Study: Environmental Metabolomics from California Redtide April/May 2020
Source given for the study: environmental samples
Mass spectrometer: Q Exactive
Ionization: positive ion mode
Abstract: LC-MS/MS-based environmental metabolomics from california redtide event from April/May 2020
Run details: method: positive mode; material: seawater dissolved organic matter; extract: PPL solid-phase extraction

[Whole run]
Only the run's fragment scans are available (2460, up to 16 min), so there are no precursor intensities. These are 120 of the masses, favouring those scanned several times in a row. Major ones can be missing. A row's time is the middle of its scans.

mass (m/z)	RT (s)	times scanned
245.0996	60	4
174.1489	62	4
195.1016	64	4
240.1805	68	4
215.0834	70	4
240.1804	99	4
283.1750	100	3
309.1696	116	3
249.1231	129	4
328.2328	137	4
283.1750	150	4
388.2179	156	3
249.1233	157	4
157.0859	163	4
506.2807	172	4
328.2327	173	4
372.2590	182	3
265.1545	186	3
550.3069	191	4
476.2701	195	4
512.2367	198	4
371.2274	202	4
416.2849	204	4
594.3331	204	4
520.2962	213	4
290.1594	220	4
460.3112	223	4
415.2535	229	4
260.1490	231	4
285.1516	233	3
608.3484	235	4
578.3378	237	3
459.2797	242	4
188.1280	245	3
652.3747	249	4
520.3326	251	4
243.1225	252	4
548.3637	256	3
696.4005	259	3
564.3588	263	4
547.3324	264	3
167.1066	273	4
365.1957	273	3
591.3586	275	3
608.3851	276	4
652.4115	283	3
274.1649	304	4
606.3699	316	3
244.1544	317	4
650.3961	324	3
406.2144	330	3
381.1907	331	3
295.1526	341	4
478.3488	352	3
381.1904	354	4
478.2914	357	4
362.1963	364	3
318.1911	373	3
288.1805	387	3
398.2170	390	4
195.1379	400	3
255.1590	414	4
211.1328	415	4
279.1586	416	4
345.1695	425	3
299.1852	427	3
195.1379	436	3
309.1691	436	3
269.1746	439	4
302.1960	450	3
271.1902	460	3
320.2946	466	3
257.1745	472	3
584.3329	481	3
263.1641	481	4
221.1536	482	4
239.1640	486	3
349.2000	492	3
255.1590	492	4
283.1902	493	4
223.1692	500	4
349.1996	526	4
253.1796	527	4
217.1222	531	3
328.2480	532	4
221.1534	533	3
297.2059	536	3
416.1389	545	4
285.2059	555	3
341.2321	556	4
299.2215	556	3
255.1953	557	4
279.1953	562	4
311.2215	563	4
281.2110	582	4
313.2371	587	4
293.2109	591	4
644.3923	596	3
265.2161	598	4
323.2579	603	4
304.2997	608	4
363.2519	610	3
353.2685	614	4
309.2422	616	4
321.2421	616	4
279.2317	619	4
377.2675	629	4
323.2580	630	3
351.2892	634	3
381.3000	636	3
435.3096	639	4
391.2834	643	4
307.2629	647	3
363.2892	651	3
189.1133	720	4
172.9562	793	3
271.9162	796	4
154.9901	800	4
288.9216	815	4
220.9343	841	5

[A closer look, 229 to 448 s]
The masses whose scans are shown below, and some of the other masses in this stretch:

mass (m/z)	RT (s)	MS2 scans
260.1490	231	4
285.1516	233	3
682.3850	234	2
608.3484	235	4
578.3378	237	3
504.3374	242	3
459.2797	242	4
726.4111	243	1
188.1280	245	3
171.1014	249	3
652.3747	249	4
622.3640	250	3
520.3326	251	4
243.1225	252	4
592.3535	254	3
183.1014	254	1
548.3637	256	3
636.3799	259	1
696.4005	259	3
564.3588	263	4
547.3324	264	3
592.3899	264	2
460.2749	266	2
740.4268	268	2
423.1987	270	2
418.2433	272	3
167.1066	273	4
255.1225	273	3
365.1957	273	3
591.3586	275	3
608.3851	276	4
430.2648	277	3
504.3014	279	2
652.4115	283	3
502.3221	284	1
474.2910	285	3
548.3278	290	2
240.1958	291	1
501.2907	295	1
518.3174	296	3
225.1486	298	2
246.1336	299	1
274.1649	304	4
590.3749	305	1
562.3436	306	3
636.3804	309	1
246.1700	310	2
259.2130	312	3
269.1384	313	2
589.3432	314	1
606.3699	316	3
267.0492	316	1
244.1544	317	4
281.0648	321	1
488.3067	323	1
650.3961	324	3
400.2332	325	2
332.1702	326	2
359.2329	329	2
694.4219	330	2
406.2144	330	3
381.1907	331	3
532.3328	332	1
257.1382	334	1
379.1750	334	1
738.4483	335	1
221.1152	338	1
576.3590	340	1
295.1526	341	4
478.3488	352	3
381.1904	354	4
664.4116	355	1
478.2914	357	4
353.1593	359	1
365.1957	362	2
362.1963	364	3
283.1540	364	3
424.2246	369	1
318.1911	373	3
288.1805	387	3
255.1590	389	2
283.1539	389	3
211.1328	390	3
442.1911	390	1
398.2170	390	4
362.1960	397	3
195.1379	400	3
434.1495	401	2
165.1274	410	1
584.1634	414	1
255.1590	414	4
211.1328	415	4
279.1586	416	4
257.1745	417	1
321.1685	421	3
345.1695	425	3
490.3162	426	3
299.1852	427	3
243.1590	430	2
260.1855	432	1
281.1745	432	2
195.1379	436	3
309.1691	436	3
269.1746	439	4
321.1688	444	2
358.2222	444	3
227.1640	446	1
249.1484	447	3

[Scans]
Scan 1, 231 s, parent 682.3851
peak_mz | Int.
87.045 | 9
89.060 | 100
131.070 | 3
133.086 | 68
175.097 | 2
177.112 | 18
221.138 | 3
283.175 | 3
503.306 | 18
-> Ion C28H60NO17+, likely [M+NH4]+ of C28H56O17; structure open. Class: Organooxygen compounds.
Assigned peaks:
- 503.306 C22H47O12+
- 177.112 C8H17O4+
- 89.060 C4H9O2+
- 87.045 C4H7O2+
Chance of each structure for C28H56O17 [M+NH4]+:
- OCCOCCOCCOCCOCCOCCOCCOCCOCCOCCOCCOC1OC(CO)C(O)C(O)C1O (in silico), p=0.16
- not listed, p=0.84

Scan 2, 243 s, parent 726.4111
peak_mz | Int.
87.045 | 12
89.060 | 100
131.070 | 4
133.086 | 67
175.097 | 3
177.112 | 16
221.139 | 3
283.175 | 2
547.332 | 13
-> Ion C30H64NO18+, likely [M+NH4]+ of C30H60O18; structure open. Class: Organooxygen compounds.
Assigned peaks:
- 177.112 C8H17O4+
- 89.060 C4H9O2+
- 87.045 C4H7O2+
Chance of each structure for C30H60O18 [M+NH4]+:
- OCCOCCOCCOCCOCCOCCOCCOCCOCCOCCOCCOCCOC1OC(CO)C(O)C(O)C1O (in silico), p=0.18
- not listed, p=0.82

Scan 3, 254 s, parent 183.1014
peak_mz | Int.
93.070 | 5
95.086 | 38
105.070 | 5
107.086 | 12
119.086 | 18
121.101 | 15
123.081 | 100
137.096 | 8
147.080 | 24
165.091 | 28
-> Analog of Cantharidin (CC12C(=O)OC(=O)C1(C)C1CCC2O1); mass difference -13.9793, +H2 -O. Likely C10H14O3, observed as [M+H]+. The formula is firmer than the structure.
Assigned peaks:
- 165.091 C10H13O2+ (H2O lost)
- 119.086 C9H11+ (CH2O2 + H2O lost)
- 107.086 C8H11+ (C2H4O3 lost)
- 105.070 C8H9+ (C2H6O3 lost)
- 95.086 C7H11+ (C3H4O3 lost)
- 93.070 C7H9+ (C3H6O3 lost)

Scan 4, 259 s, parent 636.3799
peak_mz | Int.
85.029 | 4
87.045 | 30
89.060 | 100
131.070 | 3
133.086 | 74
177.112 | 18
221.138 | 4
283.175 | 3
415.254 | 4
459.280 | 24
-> Ion C27H58NO15+, likely [M+NH4]+ of C27H54O15; structure open. Class: Carboxylic acids and derivatives.
Assigned peaks:
- 459.280 C20H43O11+
- 177.112 C8H17O4+
- 89.060 C4H9O2+
- 87.045 C4H7O2+
Chance of each structure for C27H54O15 [M+NH4]+:
- O=C(O)CCOCCOCCOCCOCCOCCOCCOCCOCCOCCOCCOCCOCCO, p=0.18
- COC(=O)COCCOCCOCCOCCOCCOCCOCCOCCOCCOCCOCCOCCO, p=0.13
- O=COCCOCCOCCOCCOCCOCCOCCOCCOCCOCCOCCOCCOCCO (in silico), p=0.05
- not listed, p=0.64

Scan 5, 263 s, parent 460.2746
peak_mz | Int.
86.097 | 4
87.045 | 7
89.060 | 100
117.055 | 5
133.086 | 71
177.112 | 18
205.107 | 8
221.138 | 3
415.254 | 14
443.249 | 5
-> Ion C19H42NO11+, likely [M+NH4]+ of C19H38O11; structure open. Class: Carboxylic acids and derivatives.
Assigned peaks:
- 443.249 C19H39O11+ (NH3 lost)
- 415.254 C18H39O10+ (CH3NO lost)
- 205.107 C9H17O5+
- 177.112 C8H17O4+
- 117.055 C5H9O3+
- 89.060 C4H9O2+
- 87.045 C4H7O2+
Chance of each structure for C19H38O11 [M+NH4]+:
- O=COCCOCCOCCOCCOCCOCCOCCOCCOCCO (in silico), p=0.18
- O=C(O)CCOCCOCCOCCOCCOCCOCCOCCOCCO, p=0.12
- not listed, p=0.70

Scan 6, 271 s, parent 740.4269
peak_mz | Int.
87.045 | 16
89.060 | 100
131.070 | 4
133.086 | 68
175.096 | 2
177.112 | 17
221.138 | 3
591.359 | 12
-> Fragments with one fitting formula: 89.060 C4H9O2+, 87.045 C4H7O2+.

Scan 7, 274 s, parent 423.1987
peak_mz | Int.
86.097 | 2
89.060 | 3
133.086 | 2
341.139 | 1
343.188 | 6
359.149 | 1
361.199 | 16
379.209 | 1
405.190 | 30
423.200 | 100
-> Ion C20H32NaO8+, likely [M+Na]+ of C20H32O8; structure open.
Assigned peaks:
- 423.200 C20H32NaO8+ (precursor)
- 405.190 C20H30NaO7+ (H2O lost)
- 361.199 C19H30NaO5+ (CH2O3 lost)
- 343.188 C19H28NaO4+ (CH4O4 lost)
- 89.060 C4H9O2+
Chance of each structure for C20H32O8 [M+Na]+:
- CC(=O)C1CC(O)C2C(O)C1(CC1OC(=O)C(C)(C)C1(O)CCO)CC2(C)O, p=0.08
- CC1CCC2(O)C3(C)CC(=O)OC2(C1O)C1(O)C(C)C(O)(C(C)C)C(O)C31O, p=0.04
- not listed, p=0.88

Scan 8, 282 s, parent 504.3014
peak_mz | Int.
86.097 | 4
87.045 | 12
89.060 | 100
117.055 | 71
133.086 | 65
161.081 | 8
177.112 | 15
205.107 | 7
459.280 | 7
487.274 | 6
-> Ion C21H46NO12+, likely [M+NH4]+ of C21H42O12; structure open. Class: Carboxylic acids and derivatives.
Assigned peaks:
- 459.280 C20H43O11+ (CH3NO lost)
- 205.107 C9H17O5+
- 177.112 C8H17O4+
- 161.081 C7H13O4+
- 117.055 C5H9O3+
- 89.060 C4H9O2+
- 87.045 C4H7O2+
Chance of each structure for C21H42O12 [M+NH4]+:
- O=C(O)CCOCCOCCOCCOCCOCCOCCOCCOCCOCCO, p=0.15
- COC(=O)COCCOCCOCCOCCOCCOCCOCCOCCOCCO, p=0.07
- not listed, p=0.78

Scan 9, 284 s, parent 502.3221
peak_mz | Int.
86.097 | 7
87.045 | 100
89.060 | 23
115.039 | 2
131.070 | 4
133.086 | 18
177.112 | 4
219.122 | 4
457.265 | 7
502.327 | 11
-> Ion C22H48NO11+, likely [M+NH4]+ of C22H44O11; structure open.
Assigned peaks:
- 502.327 C22H48NO11+ (precursor)
- 457.265 C20H41O11+ (C2H7N lost)
- 177.112 C8H17O4+
- 89.060 C4H9O2+
- 87.045 C4H7O2+
Chance of each structure:
- CCOCCOCCOCCOCCOCCOCCOCCOCCOCCOC(C)=O as [M+NH4]+, p=0.42
- NCCOCCOCCOCCOCCOCCOCCOCCOCCOCCOCCO as [M+H]+, p=0.20
- CC(C)(C)OC(=O)COCCOCCOCCOCCOCCOCCOCCOCCO as [M+NH4]+, p=0.04
- C=COCCOCCOCCOCCOCCOCCOCCOCCOCCOCCO as [M+NH4]+, p=0.04
- not listed, p=0.30

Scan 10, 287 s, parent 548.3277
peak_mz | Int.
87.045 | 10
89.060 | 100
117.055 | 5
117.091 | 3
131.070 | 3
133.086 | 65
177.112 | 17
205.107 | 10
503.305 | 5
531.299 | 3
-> Ion C23H50NO13+, likely [M+NH4]+ of C23H46O13; structure open. Class: Carboxylic acids and derivatives.
Assigned peaks:
- 205.107 C9H17O5+
- 177.112 C8H17O4+
- 117.055 C5H9O3+
- 89.060 C4H9O2+
- 87.045 C4H7O2+
Chance of each structure for C23H46O13 [M+NH4]+:
- O=C(O)CCOCCOCCOCCOCCOCCOCCOCCOCCOCCOCCO, p=0.20
- COC(=O)COCCOCCOCCOCCOCCOCCOCCOCCOCCOCCO, p=0.12
- O=COCCOCCOCCOCCOCCOCCOCCOCCOCCOCCOCCO (in silico), p=0.11
- not listed, p=0.57

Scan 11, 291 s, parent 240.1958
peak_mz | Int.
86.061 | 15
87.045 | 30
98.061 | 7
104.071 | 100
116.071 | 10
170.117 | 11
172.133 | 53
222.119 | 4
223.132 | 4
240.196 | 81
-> Ion C14H26NO2+, likely [M+H]+ of C14H25NO2; structure open.
Assigned peaks:
- 240.196 C14H26NO2+ (precursor)
- 172.133 C9H18NO2+ (C5H8 lost)
- 170.117 C9H16NO2+ (C5H10 lost)
- 116.071 C5H10NO2+
- 104.071 C4H10NO2+
- 98.061 C5H8NO+
- 87.045 C4H7O2+
- 86.061 C4H8NO+
Chance of each structure for C14H25NO2 [M+H]+:
- CC(C)=CCN(CC=C(C)C)CCCC(=O)O (in silico), p=0.11
- not listed, p=0.89

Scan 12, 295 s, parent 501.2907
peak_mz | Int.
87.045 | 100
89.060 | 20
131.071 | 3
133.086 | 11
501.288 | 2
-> The ion is C22H45O12+.
Assigned peaks:
- 501.288 C22H45O12+ (precursor)
- 89.060 C4H9O2+
- 87.045 C4H7O2+

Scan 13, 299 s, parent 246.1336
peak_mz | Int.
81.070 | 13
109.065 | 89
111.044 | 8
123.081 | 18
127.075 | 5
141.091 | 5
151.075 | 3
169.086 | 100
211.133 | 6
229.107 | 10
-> Ion C11H20NO5+, likely [M+NH4]+ of C11H16O5; structure open.
Assigned peaks:
- 229.107 C11H17O5+ (NH3 lost)
- 169.086 C9H13O3+ (C2H7NO2 lost)
- 141.091 C8H13O2+
- 127.075 C7H11O2+
- 111.044 C6H7O2+
- 109.065 C7H9O+
- 81.070 C6H9+

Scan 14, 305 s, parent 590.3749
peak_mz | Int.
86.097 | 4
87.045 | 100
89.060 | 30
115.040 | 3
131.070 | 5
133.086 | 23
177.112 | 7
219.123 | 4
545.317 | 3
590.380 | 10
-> Ion C26H56NO13+, likely [M+NH4]+ of C26H52O13; structure open.
Assigned peaks:
- 590.380 C26H56NO13+ (precursor)
- 219.123 C10H19O5+
- 177.112 C8H17O4+
- 131.070 C6H11O3+
- 89.060 C4H9O2+
- 87.045 C4H7O2+
Chance of each structure:
- CC(C)(C)OC(=O)COCCOCCOCCOCCOCCOCCOCCOCCOCCOCCO as [M+NH4]+, p=0.19
- NCCOCCOCCOCCOCCOCCOCCOCCOCCOCCOCCOCCOCCO as [M+H]+, p=0.07
- CCOCCOCCOCCOCCOCCOCCOCCOCCOCCOCCOCCC(=O)OC as [M+NH4]+, p=0.05
- OCCOCCOCCOCCOCCOCCNCCOCCOCCOCCOCCOCCOCCO as [M+H]+, p=0.04
- C1COCCOCCOCCOCCOCCOCCOCCOCCOCCOCCOCCOCCO1 as [M+NH4]+, p=0.04
- not listed, p=0.61

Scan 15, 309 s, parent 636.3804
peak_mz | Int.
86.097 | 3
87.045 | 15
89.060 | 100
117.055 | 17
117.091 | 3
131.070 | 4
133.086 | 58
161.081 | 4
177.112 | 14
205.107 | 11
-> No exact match. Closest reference: HO-PEG13-OH, OCCOCCOCCOCCOCCOCCOCCOCCOCCOCCOCCOCCOCCO ([M+NH4]+ 608.3852), shifted by +27.9949 (+CO). Formula C27H54O15, [M+NH4]+. The scaffold is a hypothesis.
Assigned peaks:
- 205.107 C9H17O5+
- 177.112 C8H17O4+
- 161.081 C7H13O4+
- 117.091 C6H13O2+
- 117.055 C5H9O3+
- 89.060 C4H9O2+
- 87.045 C4H7O2+

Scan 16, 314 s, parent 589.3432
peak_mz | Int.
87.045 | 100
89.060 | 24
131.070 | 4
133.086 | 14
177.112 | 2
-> The ion is C26H53O14+.
Assigned peaks:
- 89.060 C4H9O2+
- 87.045 C4H7O2+

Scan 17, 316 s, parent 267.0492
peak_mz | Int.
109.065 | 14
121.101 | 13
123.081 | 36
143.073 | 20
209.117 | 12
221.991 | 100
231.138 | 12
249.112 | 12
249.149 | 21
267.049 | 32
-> Ion C12H16BrN2+, likely [M+H]+ of C12H15BrN2; structure open.

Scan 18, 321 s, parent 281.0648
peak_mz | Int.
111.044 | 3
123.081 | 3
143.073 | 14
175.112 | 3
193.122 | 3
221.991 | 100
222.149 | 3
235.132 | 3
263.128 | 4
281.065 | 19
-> The ion is C13H18BrN2+.
Assigned peaks:
- 281.065 C13H18BrN2+ (precursor)
- 221.991 C10H9BrN+ (C3H9N lost)
- 143.073 C10H9N+•
Chance of each structure for C13H18BrN2 [M]+:
- 2-(5-bromo-1H-indol-3-yl)ethyl-trimethylazanium, C[N+](C)(C)CCc1c[nH]c2ccc(Br)cc12, p=0.07
- C[N+](C)(C)CCc1c[nH]c2cc(Br)ccc12 (in silico), p=0.06
- not listed, p=0.87

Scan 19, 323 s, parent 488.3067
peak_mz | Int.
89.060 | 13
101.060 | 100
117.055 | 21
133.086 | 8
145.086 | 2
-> Ion C21H46NO11+, likely [M+NH4]+ of C21H42O11; structure open. Class: Carboxylic acids and derivatives.
Assigned peaks:
- 117.055 C5H9O3+
- 101.060 C5H9O2+
- 89.060 C4H9O2+
Chance of each structure for C21H42O11 [M+NH4]+:
- CCOC(=O)CCOCCOCCOCCOCCOCCOCCOCCOCCO, p=0.17
- not listed, p=0.83

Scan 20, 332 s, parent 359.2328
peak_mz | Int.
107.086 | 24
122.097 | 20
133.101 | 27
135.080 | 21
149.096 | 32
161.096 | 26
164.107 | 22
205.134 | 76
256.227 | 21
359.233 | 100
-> Ion C21H31N2O3+, likely [M+H]+ of C21H30N2O3; structure open.
Assigned peaks:
- 359.233 C21H31N2O3+ (precursor)
- 205.134 C12H17N2O+
- 164.107 C10H14NO+
- 161.096 C11H13O+
- 122.097 C8H12N+
- 107.086 C8H11+

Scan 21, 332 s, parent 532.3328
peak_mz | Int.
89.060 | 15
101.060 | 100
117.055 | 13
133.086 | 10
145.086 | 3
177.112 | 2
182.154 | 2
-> Ion C23H50NO12+, likely [M+NH4]+ of C23H46O12; structure open.
Assigned peaks:
- 117.055 C5H9O3+
- 101.060 C5H9O2+
- 89.060 C4H9O2+
Chance of each structure for C23H46O12 [M+NH4]+:
- COC(=O)CCCOCCOCCOCCOCCOCCOCCOCCOCCOCCO (in silico), p=0.04
- CCOC(=O)CCOCCOCCOCCOCCOCCOCCOCCOCCOCCO, p=0.04
- OCCOCCOCCOCCOCCOCCOCCOCCOCCOCCOCC1CO1, p=0.03
- not listed, p=0.89

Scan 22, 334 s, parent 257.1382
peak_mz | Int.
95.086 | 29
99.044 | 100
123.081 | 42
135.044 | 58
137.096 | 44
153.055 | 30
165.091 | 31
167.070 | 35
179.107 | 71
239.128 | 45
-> Ion C13H21O5+, likely [M+H]+ of C13H20O5; structure open.
Assigned peaks:
- 239.128 C13H19O4+ (H2O lost)
- 179.107 C11H15O2+ (C2H6O3 lost)
- 167.070 C9H11O3+ (C4H10O2 lost)
- 165.091 C10H13O2+ (C3H8O3 lost)
- 153.055 C8H9O3+
- 135.044 C8H7O2+
- 99.044 C5H7O2+
- 95.086 C7H11+

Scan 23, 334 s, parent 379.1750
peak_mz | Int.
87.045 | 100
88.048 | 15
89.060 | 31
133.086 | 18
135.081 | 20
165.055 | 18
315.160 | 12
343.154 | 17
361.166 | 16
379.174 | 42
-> Ion C20H27O7+, likely [M+H]+ of C20H26O7; structure open.
Assigned peaks:
- 379.174 C20H27O7+ (precursor)
- 361.166 C20H25O6+ (H2O lost)
- 343.154 C20H23O5+ (2 H2O lost)
- 315.160 C19H23O4+ (CH2O2 + H2O lost)
- 165.055 C9H9O3+
- 89.060 C4H9O2+
- 87.045 C4H7O2+

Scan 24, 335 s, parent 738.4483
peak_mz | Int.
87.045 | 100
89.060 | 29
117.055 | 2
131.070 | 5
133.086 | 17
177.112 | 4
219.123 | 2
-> Ion C32H68NO17+, likely [M+NH4]+ of C32H64O17; structure open. Class: Organooxygen compounds.
Assigned peaks:
- 131.070 C6H11O3+
- 89.060 C4H9O2+
- 87.045 C4H7O2+
Chance of each structure for C32H64O17 [M+NH4]+:
- CC(=O)OCCOCCOCCOCCOCCOCCOCCOCCOCCOCCOCCOCCOCCOCCOCCO, p=0.44
- not listed, p=0.56

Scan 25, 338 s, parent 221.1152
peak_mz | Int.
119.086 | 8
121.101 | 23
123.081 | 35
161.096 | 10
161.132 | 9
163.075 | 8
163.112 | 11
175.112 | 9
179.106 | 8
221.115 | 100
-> The ion is C11H18NaO3+.
Assigned peaks:
- 221.115 C11H18NaO3+ (precursor)
- 179.106 C11H15O2+
- 163.112 C11H15O+
- 161.096 C11H13O+
- 119.086 C9H11+

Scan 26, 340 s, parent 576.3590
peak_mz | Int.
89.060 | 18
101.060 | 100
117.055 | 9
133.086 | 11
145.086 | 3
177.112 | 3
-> Ion C25H54NO13+, likely [M+NH4]+ of C25H50O13; structure open.
Assigned peaks:
- 117.055 C5H9O3+
- 101.060 C5H9O2+
- 89.060 C4H9O2+
Chance of each structure for C25H50O13 [M+NH4]+:
- COC(=O)CCCOCCOCCOCCOCCOCCOCCOCCOCCOCCOCCO (in silico), p=0.07
- CCOC(=O)CCOCCOCCOCCOCCOCCOCCOCCOCCOCCOCCO, p=0.05
- COCCOCCOCCOCCOCCOCCOCCOCCOCCOCCOCCC(=O)OC, p=0.03
- not listed, p=0.85

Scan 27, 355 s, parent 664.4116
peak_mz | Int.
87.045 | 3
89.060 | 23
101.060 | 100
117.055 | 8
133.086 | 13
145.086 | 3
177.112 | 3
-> Ion C29H62NO15+, likely [M+NH4]+ of C29H58O15; structure open.
Assigned peaks:
- 117.055 C5H9O3+
- 101.060 C5H9O2+
- 89.060 C4H9O2+
Chance of each structure for C29H58O15 [M+NH4]+:
- CCOC(=O)CCOCCOCCOCCOCCOCCOCCOCCOCCOCCOCCOCCOCCO, p=0.43
- OCCOCCOCCOCCOCCOCCOCCOCCOCCOCCOCCOCCOCCOCC1CO1, p=0.05
- CC1(C)OCC(COCOCCOCCOCCOCCOCCOCCOCCOCCOCCOCCOCCO)O1, p=0.05
- not listed, p=0.47

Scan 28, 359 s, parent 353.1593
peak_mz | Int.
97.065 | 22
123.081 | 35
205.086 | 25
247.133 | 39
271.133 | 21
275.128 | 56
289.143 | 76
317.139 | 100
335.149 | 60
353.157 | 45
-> Ion C18H25O7+, likely [M+H]+ of C18H24O7; structure open.
Assigned peaks:
- 353.157 C18H25O7+ (precursor)
- 317.139 C18H21O5+ (2 H2O lost)
- 289.143 C17H21O4+ (CH2O2 + H2O lost)
- 275.128 C16H19O4+ (C2H6O3 lost)
- 271.133 C17H19O3+
- 247.133 C15H19O3+
- 205.086 C12H13O3+
- 97.065 C6H9O+

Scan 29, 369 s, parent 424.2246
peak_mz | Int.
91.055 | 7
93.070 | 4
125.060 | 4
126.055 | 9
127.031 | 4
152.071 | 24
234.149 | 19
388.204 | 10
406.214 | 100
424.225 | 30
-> Ion C23H35ClNO4+, likely [M+H]+ of C23H34ClNO4; structure open.
Assigned peaks:
- 424.225 C23H35ClNO4+ (precursor)
- 406.214 C23H33ClNO3+ (H2O lost)
- 388.204 C23H31ClNO2+ (2 H2O lost)
- 234.149 C14H20NO2+
- 152.071 C8H10NO2+
- 127.031 C7H8Cl+
- 126.055 C6H8NO2+
- 125.060 C7H9O2+
- 93.070 C7H9+
- 91.055 C7H7+

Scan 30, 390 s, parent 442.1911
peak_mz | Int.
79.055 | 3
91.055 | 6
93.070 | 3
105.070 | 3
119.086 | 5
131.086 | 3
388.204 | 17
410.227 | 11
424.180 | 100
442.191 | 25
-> Fragments with one fitting formula: 91.055 C7H7+. Formula candidates: C23H34Cl2NO3+, score 0.11.

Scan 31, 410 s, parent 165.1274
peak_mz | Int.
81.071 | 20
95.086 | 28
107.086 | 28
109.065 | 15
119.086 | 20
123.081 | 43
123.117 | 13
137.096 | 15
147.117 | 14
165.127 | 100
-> The ion is C11H17O+.
Assigned peaks:
- 165.127 C11H17O+ (precursor)
- 147.117 C11H15+ (H2O lost)
- 123.117 C9H15+ (C2H2O lost)
- 119.086 C9H11+ (C2H6O lost)
- 109.065 C7H9O+ (C4H8 lost)
- 107.086 C8H11+ (C3H6O lost)
- 95.086 C7H11+ (C4H6O lost)
- 81.071 C6H9+ (C5H8O lost)

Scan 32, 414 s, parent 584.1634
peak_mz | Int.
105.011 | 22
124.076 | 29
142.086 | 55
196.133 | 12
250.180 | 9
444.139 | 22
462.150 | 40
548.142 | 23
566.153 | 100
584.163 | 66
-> Formula C24H25ClF3N7O5 ([M+H]+), rings plus double bonds: 14. No structure assigned.
Assigned peaks:
- 584.163 C24H26ClF3N7O5+ (precursor)
- 566.153 C24H24ClF3N7O4+ (H2O lost)
- 548.142 C24H22ClF3N7O3+ (2 H2O lost)
- 142.086 C7H12NO2+
- 124.076 C7H10NO+

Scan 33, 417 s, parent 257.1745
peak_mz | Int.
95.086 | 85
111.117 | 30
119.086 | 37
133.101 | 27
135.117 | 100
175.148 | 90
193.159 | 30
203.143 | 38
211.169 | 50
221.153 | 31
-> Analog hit: Dodecanedioic acid | O=C(O)CCCCCCCCCCC(=O)O | [M+H]+ | delta +26.0157 | +C2H2. So [M+H]+ of C14H24O4. The formula is firmer than the structure.
Assigned peaks:
- 221.153 C14H21O2+ (2 H2O lost)
- 211.169 C13H23O2+ (CH2O2 lost)
- 203.143 C14H19O+ (3 H2O lost)
- 193.159 C13H21O+ (CH2O2 + H2O lost)
- 175.148 C13H19+
- 119.086 C9H11+
- 95.086 C7H11+

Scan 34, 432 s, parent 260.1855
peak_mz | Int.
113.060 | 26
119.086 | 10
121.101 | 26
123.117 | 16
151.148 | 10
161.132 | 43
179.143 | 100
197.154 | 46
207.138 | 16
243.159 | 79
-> Ion C13H26NO4+, likely [M+NH4]+ of C13H22O4; structure open.
Assigned peaks:
- 243.159 C13H23O4+ (NH3 lost)
- 207.138 C13H19O2+ (2 H2O + NH3 lost)
- 197.154 C12H21O2+ (CH5NO2 lost)
- 179.143 C12H19O+
- 161.132 C12H17+
- 151.148 C11H19+
- 123.117 C9H15+
- 119.086 C9H11+
- 113.060 C6H9O2+

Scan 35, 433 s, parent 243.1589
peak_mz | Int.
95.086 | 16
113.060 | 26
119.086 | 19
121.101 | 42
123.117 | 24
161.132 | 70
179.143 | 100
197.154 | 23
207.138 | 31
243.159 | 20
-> Comes out with scan 34, and together they fit one molecule, C13H22O4, as [M+NH4]+ there and [M+H]+ here. The ion is then C13H23O4+.
Assigned peaks:
- 243.159 C13H23O4+ (precursor)
- 207.138 C13H19O2+ (2 H2O lost)
- 197.154 C12H21O2+ (CH2O2 lost)
- 179.143 C12H19O+ (CH2O2 + H2O lost)
- 161.132 C12H17+
- 123.117 C9H15+
- 119.086 C9H11+
- 113.060 C6H9O2+
- 95.086 C7H11+

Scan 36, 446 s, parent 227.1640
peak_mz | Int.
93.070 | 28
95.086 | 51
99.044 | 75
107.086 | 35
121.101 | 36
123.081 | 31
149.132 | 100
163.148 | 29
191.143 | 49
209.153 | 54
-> The ion is C13H23O3+.
Assigned peaks:
- 209.153 C13H21O2+ (H2O lost)
- 191.143 C13H19O+ (2 H2O lost)
- 163.148 C12H19+ (CH2O2 + H2O lost)
- 149.132 C11H17+ (C2H6O3 lost)
- 107.086 C8H11+
- 99.044 C5H7O2+
- 95.086 C7H11+
- 93.070 C7H9+

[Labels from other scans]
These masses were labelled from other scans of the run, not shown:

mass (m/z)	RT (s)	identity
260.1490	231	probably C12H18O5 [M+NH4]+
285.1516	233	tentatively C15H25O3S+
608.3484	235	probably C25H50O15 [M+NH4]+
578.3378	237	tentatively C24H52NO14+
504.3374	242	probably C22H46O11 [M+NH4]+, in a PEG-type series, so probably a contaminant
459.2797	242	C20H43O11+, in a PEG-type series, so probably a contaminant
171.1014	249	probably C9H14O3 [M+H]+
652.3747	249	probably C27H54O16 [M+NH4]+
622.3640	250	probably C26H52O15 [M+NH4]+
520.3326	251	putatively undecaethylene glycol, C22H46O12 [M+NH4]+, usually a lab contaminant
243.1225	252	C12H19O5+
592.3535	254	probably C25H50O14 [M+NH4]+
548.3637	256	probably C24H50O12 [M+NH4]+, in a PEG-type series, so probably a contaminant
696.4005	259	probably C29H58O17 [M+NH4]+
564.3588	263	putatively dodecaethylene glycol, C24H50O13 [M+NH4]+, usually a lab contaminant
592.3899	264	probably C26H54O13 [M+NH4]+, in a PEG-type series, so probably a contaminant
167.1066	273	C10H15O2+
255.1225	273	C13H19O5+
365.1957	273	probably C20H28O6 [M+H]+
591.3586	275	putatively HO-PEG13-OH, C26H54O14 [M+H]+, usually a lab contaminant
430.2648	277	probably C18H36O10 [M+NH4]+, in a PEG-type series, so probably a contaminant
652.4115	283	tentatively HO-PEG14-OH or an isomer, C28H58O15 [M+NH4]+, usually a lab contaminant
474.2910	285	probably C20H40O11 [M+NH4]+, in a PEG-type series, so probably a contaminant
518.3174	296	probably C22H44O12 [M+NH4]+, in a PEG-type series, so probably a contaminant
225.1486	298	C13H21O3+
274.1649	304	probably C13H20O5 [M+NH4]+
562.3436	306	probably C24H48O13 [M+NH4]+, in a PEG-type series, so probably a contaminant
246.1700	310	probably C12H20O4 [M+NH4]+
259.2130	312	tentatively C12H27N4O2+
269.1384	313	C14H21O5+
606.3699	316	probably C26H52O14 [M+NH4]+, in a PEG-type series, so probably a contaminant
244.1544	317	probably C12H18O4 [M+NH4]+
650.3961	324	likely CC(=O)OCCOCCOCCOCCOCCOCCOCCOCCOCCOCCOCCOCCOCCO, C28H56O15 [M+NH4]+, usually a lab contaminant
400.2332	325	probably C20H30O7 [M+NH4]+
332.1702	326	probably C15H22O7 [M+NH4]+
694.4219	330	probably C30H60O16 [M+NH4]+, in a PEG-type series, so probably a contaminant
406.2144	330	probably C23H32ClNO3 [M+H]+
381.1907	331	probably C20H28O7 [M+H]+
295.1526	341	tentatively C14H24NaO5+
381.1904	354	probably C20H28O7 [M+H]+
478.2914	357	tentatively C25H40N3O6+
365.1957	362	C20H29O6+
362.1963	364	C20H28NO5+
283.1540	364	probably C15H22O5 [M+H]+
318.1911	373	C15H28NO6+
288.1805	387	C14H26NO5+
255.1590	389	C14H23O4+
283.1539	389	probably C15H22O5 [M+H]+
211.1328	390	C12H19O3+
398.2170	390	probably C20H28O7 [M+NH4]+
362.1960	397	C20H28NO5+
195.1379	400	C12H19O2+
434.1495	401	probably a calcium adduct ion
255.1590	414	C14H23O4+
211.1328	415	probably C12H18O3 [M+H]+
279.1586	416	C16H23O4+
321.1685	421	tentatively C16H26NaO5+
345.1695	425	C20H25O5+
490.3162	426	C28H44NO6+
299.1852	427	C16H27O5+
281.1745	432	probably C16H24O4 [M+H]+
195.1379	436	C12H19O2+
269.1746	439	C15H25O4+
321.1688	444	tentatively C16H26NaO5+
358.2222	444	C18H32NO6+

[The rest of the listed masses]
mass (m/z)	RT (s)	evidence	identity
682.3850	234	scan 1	probably C28H56O17 [M+NH4]+, in a PEG-type series, so probably a contaminant
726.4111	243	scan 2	probably C30H60O18 [M+NH4]+, in a PEG-type series, so probably a contaminant
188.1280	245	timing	probably [M+NH4]+ of the molecule that gives 171.1014 (C9H14O3)
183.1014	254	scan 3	probably C10H14O3 [M+H]+
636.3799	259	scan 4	probably C27H54O15 [M+NH4]+
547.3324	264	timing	probably [M+H]+ of the molecule that gives 564.3588 (putatively dodecaethylene glycol), usually a lab contaminant
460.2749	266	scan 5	probably C19H38O11 [M+NH4]+, in a PEG-type series, so probably a contaminant
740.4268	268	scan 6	unknown
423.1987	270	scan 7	probably C20H32O8 [M+Na]+
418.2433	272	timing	probably [M+NH4]+ of the molecule that gives 423.1987 (C20H32O8)
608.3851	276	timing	probably [M+NH4]+ of the molecule that gives 591.3586 (putatively HO-PEG13-OH), usually a lab contaminant
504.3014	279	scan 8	probably C21H42O12 [M+NH4]+, in a PEG-type series, so probably a contaminant
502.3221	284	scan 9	probably C22H44O11 [M+NH4]+
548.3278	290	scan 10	probably C23H46O13 [M+NH4]+, in a PEG-type series, so probably a contaminant
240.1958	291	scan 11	probably C14H25NO2 [M+H]+
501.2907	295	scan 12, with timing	probably [M+H]+ of the molecule that gives 518.3174 (C22H44O12), in a PEG-type series, so probably a contaminant
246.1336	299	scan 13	probably C11H16O5 [M+NH4]+
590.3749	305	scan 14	probably C26H52O13 [M+NH4]+
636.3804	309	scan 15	probably C27H54O15 [M+NH4]+, in a PEG-type series, so probably a contaminant
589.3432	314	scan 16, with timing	probably [M+H]+ of the molecule that gives 606.3699 (C26H52O14), in a PEG-type series, so probably a contaminant
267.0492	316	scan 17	probably C12H15BrN2 [M+H]+
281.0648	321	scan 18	C13H18BrN2+
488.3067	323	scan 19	probably C21H42O11 [M+NH4]+, in a PEG-type series, so probably a contaminant
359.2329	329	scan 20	probably C21H30N2O3 [M+H]+
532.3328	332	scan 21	probably C23H46O12 [M+NH4]+, in a PEG-type series, so probably a contaminant
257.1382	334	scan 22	probably C13H20O5 [M+H]+
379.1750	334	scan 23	probably C20H26O7 [M+H]+
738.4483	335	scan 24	probably C32H64O17 [M+NH4]+, in a PEG-type series, so probably a contaminant
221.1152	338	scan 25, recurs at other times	C11H18NaO3+ (perhaps background, or a peak's tail)
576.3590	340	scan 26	probably C25H50O13 [M+NH4]+, in a PEG-type series, so probably a contaminant
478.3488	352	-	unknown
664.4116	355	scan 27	probably C29H58O15 [M+NH4]+, in a PEG-type series, so probably a contaminant
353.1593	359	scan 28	probably C18H24O7 [M+H]+
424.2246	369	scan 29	probably C23H34ClNO4 [M+H]+
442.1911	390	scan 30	unknown
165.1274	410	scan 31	C11H17O+
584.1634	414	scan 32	probably C24H25ClF3N7O5 [M+H]+
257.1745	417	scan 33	probably C14H24O4 [M+H]+
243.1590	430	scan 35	probably C13H22O4 [M+H]+
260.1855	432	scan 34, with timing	probably [M+NH4]+ of the molecule that gives 243.1590 (C13H22O4)
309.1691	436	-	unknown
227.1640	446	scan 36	C13H23O3+
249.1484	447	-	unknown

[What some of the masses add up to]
- At 249 s, 2 masses probably come from one molecule, C9H14O3: 171.1014 [M+H]+ and 188.1280 [M+NH4]+.
- At 263 s, 2 masses probably come from one molecule, putatively dodecaethylene glycol (C24H50O13), usually a lab contaminant: 564.3588 [M+NH4]+ and 547.3324 [M+H]+.
- At 270 s, 2 masses probably come from one molecule, C20H32O8: 423.1987 [M+Na]+ and 418.2433 [M+NH4]+.
- At 275 s, 2 masses probably come from one molecule, putatively HO-PEG13-OH (C26H54O14), usually a lab contaminant: 591.3586 [M+H]+ and 608.3851 [M+NH4]+.
- At 296 s, 2 masses probably come from one molecule, C22H44O12, in a PEG-type series, so probably a contaminant: 518.3174 [M+NH4]+ and 501.2907 [M+H]+.
- At 316 s, 2 masses probably come from one molecule, C26H52O14, in a PEG-type series, so probably a contaminant: 606.3699 [M+NH4]+ and 589.3432 [M+H]+.
- At 430 s, 2 masses probably come from one molecule, C13H22O4: 243.1590 [M+H]+ and 260.1855 [M+NH4]+.